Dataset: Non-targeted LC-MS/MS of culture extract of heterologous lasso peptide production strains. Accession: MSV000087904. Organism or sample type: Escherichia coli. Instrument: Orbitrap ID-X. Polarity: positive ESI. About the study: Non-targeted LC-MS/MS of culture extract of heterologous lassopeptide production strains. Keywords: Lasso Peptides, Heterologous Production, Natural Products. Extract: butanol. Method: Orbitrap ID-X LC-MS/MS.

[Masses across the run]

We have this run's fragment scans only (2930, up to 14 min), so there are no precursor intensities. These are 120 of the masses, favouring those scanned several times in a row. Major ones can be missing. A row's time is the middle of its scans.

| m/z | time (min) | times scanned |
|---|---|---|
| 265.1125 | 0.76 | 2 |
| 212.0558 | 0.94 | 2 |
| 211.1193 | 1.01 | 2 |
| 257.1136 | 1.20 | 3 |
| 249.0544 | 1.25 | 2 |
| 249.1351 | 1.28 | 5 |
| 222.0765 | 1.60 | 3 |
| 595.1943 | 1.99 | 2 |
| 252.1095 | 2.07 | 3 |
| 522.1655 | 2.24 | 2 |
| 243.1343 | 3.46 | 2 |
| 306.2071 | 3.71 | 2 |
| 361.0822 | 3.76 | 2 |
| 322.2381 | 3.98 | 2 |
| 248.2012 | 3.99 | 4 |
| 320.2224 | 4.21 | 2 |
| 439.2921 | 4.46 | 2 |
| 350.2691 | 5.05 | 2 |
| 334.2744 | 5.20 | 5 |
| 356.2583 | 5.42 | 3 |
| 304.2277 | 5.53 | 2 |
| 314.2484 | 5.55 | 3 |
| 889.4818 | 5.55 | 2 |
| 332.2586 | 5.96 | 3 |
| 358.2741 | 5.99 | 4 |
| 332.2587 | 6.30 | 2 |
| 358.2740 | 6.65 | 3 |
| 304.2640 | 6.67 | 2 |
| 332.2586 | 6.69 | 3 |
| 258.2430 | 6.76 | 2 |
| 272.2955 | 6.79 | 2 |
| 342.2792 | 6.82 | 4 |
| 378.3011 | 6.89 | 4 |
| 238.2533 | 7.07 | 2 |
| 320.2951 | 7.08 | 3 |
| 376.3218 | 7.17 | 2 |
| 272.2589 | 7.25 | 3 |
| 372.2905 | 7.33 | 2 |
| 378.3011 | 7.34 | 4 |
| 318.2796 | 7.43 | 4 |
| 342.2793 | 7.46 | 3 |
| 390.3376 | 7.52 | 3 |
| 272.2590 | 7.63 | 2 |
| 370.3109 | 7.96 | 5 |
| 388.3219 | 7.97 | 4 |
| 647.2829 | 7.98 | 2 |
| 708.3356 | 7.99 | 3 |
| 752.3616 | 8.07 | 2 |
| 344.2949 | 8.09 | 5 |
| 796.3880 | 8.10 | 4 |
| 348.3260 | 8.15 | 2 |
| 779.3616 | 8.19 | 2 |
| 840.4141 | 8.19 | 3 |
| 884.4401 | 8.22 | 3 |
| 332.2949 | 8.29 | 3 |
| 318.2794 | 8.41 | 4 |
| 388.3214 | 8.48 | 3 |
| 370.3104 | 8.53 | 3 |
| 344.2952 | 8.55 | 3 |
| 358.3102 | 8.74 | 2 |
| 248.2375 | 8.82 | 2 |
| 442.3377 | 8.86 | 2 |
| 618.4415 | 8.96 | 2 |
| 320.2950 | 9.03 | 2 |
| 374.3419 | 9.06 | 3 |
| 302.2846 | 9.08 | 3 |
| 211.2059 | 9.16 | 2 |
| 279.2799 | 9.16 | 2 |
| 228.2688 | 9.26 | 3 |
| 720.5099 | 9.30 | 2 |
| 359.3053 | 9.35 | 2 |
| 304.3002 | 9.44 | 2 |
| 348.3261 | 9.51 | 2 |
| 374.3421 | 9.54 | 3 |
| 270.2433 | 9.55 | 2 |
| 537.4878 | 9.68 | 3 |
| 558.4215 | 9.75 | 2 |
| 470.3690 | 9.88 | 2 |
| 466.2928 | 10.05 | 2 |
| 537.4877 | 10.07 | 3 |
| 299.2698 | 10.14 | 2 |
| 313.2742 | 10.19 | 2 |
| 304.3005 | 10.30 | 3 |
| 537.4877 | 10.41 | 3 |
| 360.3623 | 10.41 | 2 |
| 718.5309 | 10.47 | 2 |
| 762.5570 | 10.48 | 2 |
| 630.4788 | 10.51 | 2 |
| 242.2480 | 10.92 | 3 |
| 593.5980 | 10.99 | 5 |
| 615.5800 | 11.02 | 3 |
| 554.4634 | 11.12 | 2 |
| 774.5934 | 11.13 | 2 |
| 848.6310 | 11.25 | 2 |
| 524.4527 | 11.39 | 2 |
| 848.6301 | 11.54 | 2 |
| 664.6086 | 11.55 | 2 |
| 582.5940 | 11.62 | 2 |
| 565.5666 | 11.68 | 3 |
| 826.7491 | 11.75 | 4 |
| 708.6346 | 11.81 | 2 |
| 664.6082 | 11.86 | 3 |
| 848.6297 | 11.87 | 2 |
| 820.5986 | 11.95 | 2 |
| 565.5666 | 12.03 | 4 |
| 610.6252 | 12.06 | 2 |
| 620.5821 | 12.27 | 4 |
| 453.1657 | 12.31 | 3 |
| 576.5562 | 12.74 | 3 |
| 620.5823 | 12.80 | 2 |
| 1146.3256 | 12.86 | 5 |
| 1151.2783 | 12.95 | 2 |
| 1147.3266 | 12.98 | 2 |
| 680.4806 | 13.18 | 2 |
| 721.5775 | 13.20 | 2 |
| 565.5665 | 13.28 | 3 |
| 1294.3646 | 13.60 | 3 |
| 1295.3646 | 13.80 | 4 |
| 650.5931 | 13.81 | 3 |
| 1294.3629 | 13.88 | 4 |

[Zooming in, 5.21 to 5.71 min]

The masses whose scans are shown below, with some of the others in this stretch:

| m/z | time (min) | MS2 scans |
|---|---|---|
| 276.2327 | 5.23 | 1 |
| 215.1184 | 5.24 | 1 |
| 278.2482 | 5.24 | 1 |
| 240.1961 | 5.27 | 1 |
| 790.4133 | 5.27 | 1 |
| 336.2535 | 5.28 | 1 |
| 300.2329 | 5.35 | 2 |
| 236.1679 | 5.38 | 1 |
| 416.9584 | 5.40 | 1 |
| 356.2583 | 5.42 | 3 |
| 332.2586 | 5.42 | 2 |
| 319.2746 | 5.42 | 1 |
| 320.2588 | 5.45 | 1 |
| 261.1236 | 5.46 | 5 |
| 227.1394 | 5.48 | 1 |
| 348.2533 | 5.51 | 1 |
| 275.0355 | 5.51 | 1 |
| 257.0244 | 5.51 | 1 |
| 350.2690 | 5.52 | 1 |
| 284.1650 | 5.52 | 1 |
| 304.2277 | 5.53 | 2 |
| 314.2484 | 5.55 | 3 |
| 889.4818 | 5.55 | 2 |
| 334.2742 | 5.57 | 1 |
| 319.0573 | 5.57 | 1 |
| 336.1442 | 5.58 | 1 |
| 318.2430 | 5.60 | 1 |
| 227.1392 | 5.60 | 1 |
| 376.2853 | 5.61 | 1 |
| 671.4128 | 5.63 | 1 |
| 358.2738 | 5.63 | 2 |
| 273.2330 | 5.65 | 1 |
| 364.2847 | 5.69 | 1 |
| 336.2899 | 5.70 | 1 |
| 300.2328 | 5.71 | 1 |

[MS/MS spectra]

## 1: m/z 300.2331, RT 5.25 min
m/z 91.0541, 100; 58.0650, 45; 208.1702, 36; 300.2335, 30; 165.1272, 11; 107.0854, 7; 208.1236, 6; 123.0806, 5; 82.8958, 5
Best ion formula, uncertain: C20H30NO+.
Fragment ions: 300.2335: precursor | 208.1702: C13H22NO+ | 165.1272: C11H17O+ | 123.0806: C8H11O+ | 107.0854: C8H11+ | 91.0541: C7H7+ | 58.0650: C3H8N+

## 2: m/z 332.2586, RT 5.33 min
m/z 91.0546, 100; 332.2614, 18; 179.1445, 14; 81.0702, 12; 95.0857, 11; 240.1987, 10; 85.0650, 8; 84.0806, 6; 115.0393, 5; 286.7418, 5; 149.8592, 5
Ion formula C21H34NO2+; adduct and structure open.
Fragment ions: 332.2614: precursor | 95.0857: C7H11+ | 91.0546: C7H7+ | 85.0650: C5H9O+ | 84.0806: C5H10N+ | 81.0702: C6H9+

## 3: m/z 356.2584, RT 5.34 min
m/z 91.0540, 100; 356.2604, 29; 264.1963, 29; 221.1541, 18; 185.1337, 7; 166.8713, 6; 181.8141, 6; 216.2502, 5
Ion C23H34NO2+, likely [M+H]+ of C23H33NO2; structure open.
Fragment ions: 356.2604: precursor | 264.1963: C16H26NO2+ | 221.1541: C14H21O2+ | 91.0540: C7H7+

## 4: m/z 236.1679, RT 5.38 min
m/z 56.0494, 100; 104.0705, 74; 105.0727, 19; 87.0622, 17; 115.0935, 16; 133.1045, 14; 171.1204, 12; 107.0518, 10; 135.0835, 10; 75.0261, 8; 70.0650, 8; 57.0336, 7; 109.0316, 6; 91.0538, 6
Formula candidates: C11H26NO2S+, score 0.62. If right, neutral C11H25NO2S, [M+H]+. Assuming C11H26NO2S+: assigned product ions: 171.1204 C10H19S+, 135.0835 C6H15OS+, 133.1045 C7H17S+, 109.0316 C3H9O2S+, 107.0518 C4H11OS+, 104.0705 C4H10NO2+, 91.0538 C7H7+, 75.0261 C3H7S+, 70.0650 C4H8N+, 57.0336 C3H5O+, 56.0494 C3H6N+. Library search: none.

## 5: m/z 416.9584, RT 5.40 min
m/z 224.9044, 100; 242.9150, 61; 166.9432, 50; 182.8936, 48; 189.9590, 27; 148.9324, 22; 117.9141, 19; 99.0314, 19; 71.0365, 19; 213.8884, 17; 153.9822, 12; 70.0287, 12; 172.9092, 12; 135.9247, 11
Likely inorganic or metal-containing ion.

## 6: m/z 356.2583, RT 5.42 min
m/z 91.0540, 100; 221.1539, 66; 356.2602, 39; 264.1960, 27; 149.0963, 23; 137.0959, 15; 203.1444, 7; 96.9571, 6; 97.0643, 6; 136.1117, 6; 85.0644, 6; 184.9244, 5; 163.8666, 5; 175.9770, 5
Ion formula C23H34NO2+; adduct and structure open.
Fragment ions: 356.2602: precursor | 264.1960: C16H26NO2+ | 221.1539: C14H21O2+ | 149.0963: C10H13O+ | 137.0959: C9H13O+ | 136.1117: C9H14N+ | 97.0643: C6H9O+ | 91.0540: C7H7+ | 85.0644: C5H9O+

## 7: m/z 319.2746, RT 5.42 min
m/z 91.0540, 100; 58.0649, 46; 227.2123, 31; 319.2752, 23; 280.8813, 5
Ion formula C20H35N2O+; adduct and structure open. Class: Benzene and substituted derivatives.
Fragment ions: 319.2752: precursor | 227.2123: C13H27N2O+ | 91.0540: C7H7+ | 58.0649: C3H8N+
Possible structures (probability): (11-amino-11-oxoundecyl)-benzyl-dimethylazanium, C[N+](C)(CCCCCCCCCCC(N)=O)Cc1ccccc1 as [M]+: 28% | benzyl-dimethyl-[3-(octylamino)-3-oxopropyl]azanium, CCCCCCCCNC(=O)CC[N+](C)(C)Cc1ccccc1 as [M]+: 8% | 9-(4-benzylpiperazin-1-yl)nonan-1-ol, OCCCCCCCCCN1CCN(Cc2ccccc2)CC1 as [M+H]+: 6% | other: 58%

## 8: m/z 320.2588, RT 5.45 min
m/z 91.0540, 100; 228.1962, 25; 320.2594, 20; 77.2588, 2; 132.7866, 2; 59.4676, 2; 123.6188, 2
Ion C20H34NO2+, likely [M]+ of C20H34NO2; structure open. Class: Benzene and substituted derivatives.
Fragment ions: 320.2594: precursor | 228.1962: C13H26NO2+ | 91.0540: C7H7+
Possible structures for C20H34NO2 [M]+ (probability): C[N+](C)(CCCCCCCCCCC(=O)O)Cc1ccccc1 (in silico): 17% | other: 83%

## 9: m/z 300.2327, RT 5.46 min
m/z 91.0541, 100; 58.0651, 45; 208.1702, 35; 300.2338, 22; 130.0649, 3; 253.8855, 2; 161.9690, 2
Best ion formula, uncertain: C20H30NO+.
Fragment ions: 300.2338: precursor | 208.1702: C13H22NO+ | 91.0541: C7H7+ | 58.0651: C3H8N+

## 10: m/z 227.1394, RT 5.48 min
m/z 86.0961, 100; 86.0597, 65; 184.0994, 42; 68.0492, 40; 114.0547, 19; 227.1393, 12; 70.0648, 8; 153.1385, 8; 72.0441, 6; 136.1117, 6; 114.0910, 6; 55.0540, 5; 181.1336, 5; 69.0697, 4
[M+H]+ of C11H18N2O3; a weak lead is cyclo(L-Leu-L-4-Hyp), CC(C)CC1NC(=O)C2CC(O)CN2C1=O or something close to it. Class: Carboxylic acids and derivatives.
Fragment ions: 227.1393: precursor | 181.1336: C10H17N2O+ | 153.1385: C9H17N2+ | 136.1117: C9H14N+ | 114.0910: C6H12NO+ | 114.0547: C5H8NO2+ | 86.0961: C5H12N+ | 86.0597: C4H8NO+ | 72.0441: C3H6NO+ | 70.0648: C4H8N+ | 69.0697: C5H9+ | 68.0492: C4H6N+ | 55.0540: C4H7+
Possible structures for C11H18N2O3 [M+H]+ (probability): cyclo(L-Leu-L-4-Hyp), CC(C)CC1NC(=O)C2CC(O)CN2C1=O: 42% | CC(C)CC1NC(=O)C2C(O)CCN2C1=O: 26% | CCC(C)C1NC(=O)C2C(O)CCN2C1=O: 5% | CCC(C)C1NC(=O)C2CCC(O)N2C1=O: 4% | CC(C)CC1N=C(O)C2CCC(O)N2C1=O: 3% | other: 20%

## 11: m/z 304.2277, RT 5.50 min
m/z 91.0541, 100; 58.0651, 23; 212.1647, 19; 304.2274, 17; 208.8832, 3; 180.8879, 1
Ion C19H30NO2+, likely [M]+ of C19H30NO2; structure open.
Fragment ions: 304.2274: precursor | 212.1647: C12H22NO2+ | 91.0541: C7H7+ | 58.0651: C3H8N+

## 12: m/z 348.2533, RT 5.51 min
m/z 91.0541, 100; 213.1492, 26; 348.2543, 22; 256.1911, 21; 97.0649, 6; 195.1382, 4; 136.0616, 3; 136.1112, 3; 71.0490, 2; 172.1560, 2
Ion C21H34NO3+, likely [M]+ of C21H34NO3; structure open. Class: Benzene and substituted derivatives.
Fragment ions: 348.2543: precursor | 256.1911: C14H26NO3+ | 213.1492: C12H21O3+ | 97.0649: C6H9O+ | 91.0541: C7H7+

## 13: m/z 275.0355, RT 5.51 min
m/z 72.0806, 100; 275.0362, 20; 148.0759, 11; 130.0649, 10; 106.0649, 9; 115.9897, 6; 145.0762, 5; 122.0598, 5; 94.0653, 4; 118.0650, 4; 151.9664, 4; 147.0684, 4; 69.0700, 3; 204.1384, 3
Best ion formula, uncertain: C11H13Cl2N2O2+. Another ion of the same compound would help confirm this.
Fragment ions: 275.0362: precursor | 148.0759: C9H10NO+ | 145.0762: C9H9N2+ | 130.0649: C9H8N+ | 122.0598: C7H8NO+ | 118.0650: C8H8N+ | 115.9897: C4H3ClNO+ | 106.0649: C7H8N+ | 94.0653: C6H8N+ | 72.0806: C4H10N+

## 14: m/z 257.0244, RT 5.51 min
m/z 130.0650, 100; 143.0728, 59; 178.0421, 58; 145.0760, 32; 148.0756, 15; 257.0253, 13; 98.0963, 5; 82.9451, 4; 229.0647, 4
Best ion formula, uncertain: C11H11Cl2N2O+.
Fragment ions: 257.0253: precursor | 178.0421: C10H9ClN+ | 148.0756: C9H10NO+ | 145.0760: C9H9N2+ | 143.0728: C10H9N+• | 130.0650: C9H8N+ | 82.9451: CHCl2+

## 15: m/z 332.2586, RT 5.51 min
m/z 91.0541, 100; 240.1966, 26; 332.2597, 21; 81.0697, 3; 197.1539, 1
Ion formula C21H34NO2+; adduct and structure open. Class: Benzene and substituted derivatives.
Fragment ions: 332.2597: precursor | 91.0541: C7H7+

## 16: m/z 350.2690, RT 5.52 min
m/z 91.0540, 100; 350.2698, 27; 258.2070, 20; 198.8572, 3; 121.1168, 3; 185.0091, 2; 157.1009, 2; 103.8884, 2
Ion formula C21H36NO3+; adduct and structure open.
Fragment ions: 350.2698: precursor | 258.2070: C14H28NO3+ | 91.0540: C7H7+

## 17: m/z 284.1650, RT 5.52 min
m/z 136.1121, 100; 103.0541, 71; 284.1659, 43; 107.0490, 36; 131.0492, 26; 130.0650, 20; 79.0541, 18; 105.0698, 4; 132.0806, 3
Ion formula C18H22NO2+; adduct and structure open.
Fragment ions: 284.1659: precursor | 136.1121: C9H14N+ | 131.0492: C9H7O+ | 130.0650: C9H8N+ | 107.0490: C7H7O+ | 105.0698: C8H9+ | 103.0541: C8H7+ | 79.0541: C6H7+

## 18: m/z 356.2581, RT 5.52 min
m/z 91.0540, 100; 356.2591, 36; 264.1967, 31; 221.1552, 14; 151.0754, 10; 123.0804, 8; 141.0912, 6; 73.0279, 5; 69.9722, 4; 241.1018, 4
Ion formula C23H34NO2+; adduct and structure open.
Fragment ions: 356.2591: precursor | 151.0754: C9H11O2+ | 141.0912: C8H13O2+ | 123.0804: C8H11O+ | 91.0540: C7H7+ | 73.0279: C3H5O2+

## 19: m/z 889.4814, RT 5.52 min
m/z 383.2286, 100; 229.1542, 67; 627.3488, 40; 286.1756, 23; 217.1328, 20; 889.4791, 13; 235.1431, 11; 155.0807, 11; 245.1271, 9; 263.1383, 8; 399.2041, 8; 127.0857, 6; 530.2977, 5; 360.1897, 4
[M+H]+ of C46H64N8O10; a weak lead is CCC(C)C(NC(=O)C1CCCN1C(=O)CNC(=O)C1CCCN1C(=O)C(Cc1ccccc1)NC(=O)C1CCCN1C(=O)C(Cc1ccc(O)cc1)NC(=O)C(N)C(C)C)C(=O)O or something close to it. Class: Carboxylic acids and derivatives.
Fragment ions: 889.4791: precursor | 627.3488: C32H47N6O7+ | 530.2977: C27H40N5O6+ | 399.2041: C22H23N8+ | 383.2286: C18H31N4O5+ | 286.1756: C13H24N3O4+ | 263.1383: C14H19N2O3+ | 235.1431: C13H19N2O2+ | 229.1542: C11H21N2O3+ | 217.1328: C13H17N2O+ | 155.0807: C7H11N2O2+ | 127.0857: C6H11N2O+
Possible structures for C46H64N8O10 [M+H]+ (probability): CCC(C)C(NC(=O)C1CCCN1C(=O)CNC(=O)C1CCCN1C(=O)C(Cc1ccccc1)NC(=O)C1CCCN1C(=O)C(Cc1ccc(O)cc1)NC(=O)C(N)C(C)C)C(=O)O: 37% | CCC(C)C(NC(=O)C1CCCN1C(=O)CNC(=O)C1CCCN1C(=O)C(Cc1ccccc1)NC(=O)C1CCCN1C(=O)C(NC(=O)C(N)Cc1ccc(O)cc1)C(C)C)C(=O)O (in silico): 3% | other: 60%

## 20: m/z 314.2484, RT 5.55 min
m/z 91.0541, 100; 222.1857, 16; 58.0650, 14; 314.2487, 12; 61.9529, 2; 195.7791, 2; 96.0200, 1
Ion formula C21H32NO+; adduct and structure open.
Fragment ions: 314.2487: precursor | 222.1857: C14H24NO+ | 91.0541: C7H7+ | 58.0650: C3H8N+

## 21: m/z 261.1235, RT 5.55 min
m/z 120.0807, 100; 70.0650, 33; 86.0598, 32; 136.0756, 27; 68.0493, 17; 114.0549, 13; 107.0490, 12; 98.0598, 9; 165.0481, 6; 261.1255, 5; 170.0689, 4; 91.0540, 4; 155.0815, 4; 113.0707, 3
Ion formula C14H17N2O3+; adduct and structure open. Class: Carboxylic acids and derivatives.
Fragment ions: 261.1255: precursor | 136.0756: C8H10NO+ | 120.0807: C8H10N+ | 114.0549: C5H8NO2+ | 107.0490: C7H7O+ | 98.0598: C5H8NO+ | 86.0598: C4H8NO+ | 70.0650: C4H8N+ | 68.0493: C4H6N+

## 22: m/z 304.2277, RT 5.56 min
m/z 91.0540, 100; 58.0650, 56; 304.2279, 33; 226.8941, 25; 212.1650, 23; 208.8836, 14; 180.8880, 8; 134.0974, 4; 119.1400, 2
Ion C19H30NO2+, likely [M]+ of C19H30NO2; structure open.
Fragment ions: 304.2279: precursor | 212.1650: C12H22NO2+ | 91.0540: C7H7+ | 58.0650: C3H8N+

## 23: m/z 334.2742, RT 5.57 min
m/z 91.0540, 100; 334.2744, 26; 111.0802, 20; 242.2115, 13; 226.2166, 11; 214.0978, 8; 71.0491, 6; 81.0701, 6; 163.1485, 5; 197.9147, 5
Ion C21H36NO2+, likely [M]+ of C21H36NO2; structure open.
Fragment ions: 334.2744: precursor | 242.2115: C14H28NO2+ | 226.2166: C14H28NO+ | 163.1485: C12H19+ | 111.0802: C7H11O+ | 91.0540: C7H7+ | 81.0701: C6H9+ | 71.0491: C4H7O+
Possible structures for C21H36NO2 [M]+ (probability): C[N+](C)(CCCCCCCCCCCC(=O)O)Cc1ccccc1 (in silico): 23% | other: 77%

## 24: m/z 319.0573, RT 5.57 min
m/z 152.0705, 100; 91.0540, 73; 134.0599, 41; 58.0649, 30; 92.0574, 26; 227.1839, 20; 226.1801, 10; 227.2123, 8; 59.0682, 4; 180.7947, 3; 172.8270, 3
Formula candidates: C15H15N2O2S2+, score 0.62. If right, neutral C15H14N2O2S2, [M+H]+. Assuming C15H15N2O2S2+: assigned ions: 152.0705 C8H10NO2+, 134.0599 C8H8NO+, 91.0540 C7H7+, 58.0649 C3H8N+. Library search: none.

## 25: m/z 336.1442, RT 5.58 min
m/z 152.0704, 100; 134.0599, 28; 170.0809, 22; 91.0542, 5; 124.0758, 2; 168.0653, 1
Best ion formula, uncertain: C17H22NO6+.
Fragment ions: 170.0809: C8H12NO3+ | 152.0704: C8H10NO2+ | 134.0599: C8H8NO+ | 91.0542: C7H7+

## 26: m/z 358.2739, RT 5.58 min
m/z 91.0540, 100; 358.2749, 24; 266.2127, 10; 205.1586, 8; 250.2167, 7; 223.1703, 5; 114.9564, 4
Best ion formula, uncertain: C23H36NO2+.
Fragment ions: 358.2749: precursor | 250.2167: C16H28NO+ | 205.1586: C14H21O+ | 91.0540: C7H7+

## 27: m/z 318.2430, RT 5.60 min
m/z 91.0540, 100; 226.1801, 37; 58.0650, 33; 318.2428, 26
Ion formula C20H32NO2+; adduct and structure open.
Fragment ions: 318.2428: precursor | 226.1801: C13H24NO2+ | 91.0540: C7H7+ | 58.0650: C3H8N+

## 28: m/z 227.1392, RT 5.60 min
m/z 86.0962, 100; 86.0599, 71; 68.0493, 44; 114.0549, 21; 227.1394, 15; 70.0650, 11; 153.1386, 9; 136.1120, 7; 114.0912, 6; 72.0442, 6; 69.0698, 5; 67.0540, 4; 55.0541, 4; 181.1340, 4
Level 3: C11H18N2O3 | [M+H]+ | cyclo(L-Leu-L-4-Hyp) or isomer | CC(C)CC1NC(=O)C2CC(O)CN2C1=O. Belongs to Organic acids and derivatives / Carboxylic acids and derivatives.
Fragment ions: 227.1394: precursor | 181.1340: C10H17N2O+ | 153.1386: C9H17N2+ | 136.1120: C9H14N+ | 114.0912: C6H12NO+ | 114.0549: C5H8NO2+ | 86.0962: C5H12N+ | 86.0599: C4H8NO+ | 72.0442: C3H6NO+ | 70.0650: C4H8N+ | 69.0698: C5H9+ | 68.0493: C4H6N+ | 67.0540: C5H7+

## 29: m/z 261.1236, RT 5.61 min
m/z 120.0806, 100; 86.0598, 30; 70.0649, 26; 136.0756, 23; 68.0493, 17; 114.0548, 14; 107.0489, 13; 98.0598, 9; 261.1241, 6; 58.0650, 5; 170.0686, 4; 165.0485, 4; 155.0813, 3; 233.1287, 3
Ion C14H17N2O3+, likely [M+H]+ of C14H16N2O3; structure open. Class: Carboxylic acids and derivatives.
Fragment ions: 261.1241: precursor | 136.0756: C8H10NO+ | 120.0806: C8H10N+ | 114.0548: C5H8NO2+ | 107.0489: C7H7O+ | 98.0598: C5H8NO+ | 86.0598: C4H8NO+ | 70.0649: C4H8N+ | 68.0493: C4H6N+ | 58.0650: C3H8N+

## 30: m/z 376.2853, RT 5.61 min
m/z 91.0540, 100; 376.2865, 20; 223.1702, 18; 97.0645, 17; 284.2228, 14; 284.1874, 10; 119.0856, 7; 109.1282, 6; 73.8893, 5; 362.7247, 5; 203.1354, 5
Ion formula C23H38NO3+; adduct and structure open.
Fragment ions: 376.2865: precursor | 119.0856: C9H11+ | 97.0645: C6H9O+ | 91.0540: C7H7+

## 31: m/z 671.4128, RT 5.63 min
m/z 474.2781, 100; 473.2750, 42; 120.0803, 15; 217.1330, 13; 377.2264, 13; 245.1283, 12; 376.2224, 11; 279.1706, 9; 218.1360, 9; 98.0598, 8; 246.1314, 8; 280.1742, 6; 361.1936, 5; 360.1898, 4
Ion C35H55N6O7+, likely [M+H]+ of C35H54N6O7; structure open. Class: Polypeptides.
Fragment ions: 474.2781: C20H38N6O7+• | 473.2750: C25H37N4O5+ | 376.2224: C20H30N3O4+ | 361.1936: C28H25+ | 279.1706: C15H23N2O3+ | 245.1283: C14H17N2O2+ | 217.1330: C13H17N2O+ | 120.0803: C8H10N+ | 98.0598: C5H8NO+
Possible structures for C35H54N6O7 [M+H]+ (probability): CC(C)CC(NC(=O)C(Cc1ccccc1)NC(=O)C1CCCN1C(=O)C1CCCN1C(=O)C(NC(=O)C(N)C(C)C)C(C)C)C(=O)O: 57% | CCC(C)C(NC(=O)C(Cc1ccccc1)NC(=O)C1CCCN1C(=O)C1CCCN1C(=O)C(NC(=O)C(N)C(C)C)C(C)C)C(=O)O (in silico): 5% | other: 38%

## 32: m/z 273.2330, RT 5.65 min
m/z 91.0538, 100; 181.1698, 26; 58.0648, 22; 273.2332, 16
Best ion formula, uncertain: C18H29N2+.
Fragment ions: 273.2332: precursor | 181.1698: C11H21N2+ | 91.0538: C7H7+ | 58.0648: C3H8N+

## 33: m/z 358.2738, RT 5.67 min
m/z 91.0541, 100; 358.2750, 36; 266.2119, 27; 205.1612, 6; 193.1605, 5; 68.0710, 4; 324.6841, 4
Best ion formula, uncertain: C23H36NO2+.
Fragment ions: 358.2750: precursor | 266.2119: C16H28NO2+ | 91.0541: C7H7+

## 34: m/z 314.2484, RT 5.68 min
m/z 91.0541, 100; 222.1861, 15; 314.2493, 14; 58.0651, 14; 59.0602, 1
Ion formula C21H32NO+; adduct and structure open.
Fragment ions: 314.2493: precursor | 91.0541: C7H7+ | 58.0651: C3H8N+

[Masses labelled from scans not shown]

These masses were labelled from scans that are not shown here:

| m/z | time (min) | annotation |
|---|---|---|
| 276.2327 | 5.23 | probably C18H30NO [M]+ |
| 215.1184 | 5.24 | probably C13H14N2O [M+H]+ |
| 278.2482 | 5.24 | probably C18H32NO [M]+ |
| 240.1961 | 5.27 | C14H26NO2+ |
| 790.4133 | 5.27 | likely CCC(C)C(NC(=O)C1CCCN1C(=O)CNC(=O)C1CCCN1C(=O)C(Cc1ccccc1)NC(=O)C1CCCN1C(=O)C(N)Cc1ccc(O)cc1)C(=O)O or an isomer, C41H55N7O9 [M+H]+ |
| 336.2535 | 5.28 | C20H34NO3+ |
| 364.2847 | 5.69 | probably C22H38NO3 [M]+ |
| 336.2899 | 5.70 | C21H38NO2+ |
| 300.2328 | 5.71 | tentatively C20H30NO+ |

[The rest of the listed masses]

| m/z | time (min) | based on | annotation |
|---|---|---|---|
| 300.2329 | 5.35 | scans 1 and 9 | tentatively C20H30NO+ |
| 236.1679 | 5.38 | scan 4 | not assigned |
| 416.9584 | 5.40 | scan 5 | probably an inorganic or metal-containing ion |
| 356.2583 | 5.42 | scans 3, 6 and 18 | probably C23H33NO2 [M+H]+ |
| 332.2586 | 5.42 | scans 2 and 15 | C21H34NO2+ |
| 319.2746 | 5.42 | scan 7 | C20H35N2O+ |
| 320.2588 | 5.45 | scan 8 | probably C20H34NO2 [M]+ |
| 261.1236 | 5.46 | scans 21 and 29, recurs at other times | probably C14H16N2O3 [M+H]+ (perhaps background, or a peak's tail) |
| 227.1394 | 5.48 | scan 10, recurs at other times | tentatively cyclo(L-Leu-L-4-Hyp) or an isomer, C11H18N2O3 [M+H]+ (perhaps background, or a peak's tail) |
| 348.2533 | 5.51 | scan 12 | probably C21H34NO3 [M]+ |
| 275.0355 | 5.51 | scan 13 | tentatively C11H13Cl2N2O2+ |
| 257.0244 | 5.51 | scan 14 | tentatively C11H11Cl2N2O+ |
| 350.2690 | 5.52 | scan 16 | C21H36NO3+ |
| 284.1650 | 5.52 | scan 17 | C18H22NO2+ |
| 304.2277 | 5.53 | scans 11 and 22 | probably C19H30NO2 [M]+ |
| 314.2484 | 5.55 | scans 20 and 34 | C21H32NO+ |
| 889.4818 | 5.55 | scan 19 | tentatively CCC(C)C(NC(=O)C1CCCN1C(=O)CNC(=O)C1CCCN1C(=O)C(Cc1ccccc1)NC(=O)C1CCCN1C(=O)C(Cc1ccc(O)cc1)NC(=O)C(N)C(C)C)C(=O)O or an isomer, C46H64N8O10 [M+H]+ |
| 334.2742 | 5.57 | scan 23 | probably C21H36NO2 [M]+ |
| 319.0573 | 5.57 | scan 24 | not assigned |
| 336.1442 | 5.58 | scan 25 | tentatively C17H22NO6+ |
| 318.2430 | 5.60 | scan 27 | C20H32NO2+ |
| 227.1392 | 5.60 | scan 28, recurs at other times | tentatively cyclo(L-Leu-L-4-Hyp) or an isomer, C11H18N2O3 [M+H]+ (perhaps background, or a peak's tail) |
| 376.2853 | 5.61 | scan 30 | C23H38NO3+ |
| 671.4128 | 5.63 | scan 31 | probably C35H54N6O7 [M+H]+ |
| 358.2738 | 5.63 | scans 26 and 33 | tentatively C23H36NO2+ |
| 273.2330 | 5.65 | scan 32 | tentatively C18H29N2+ |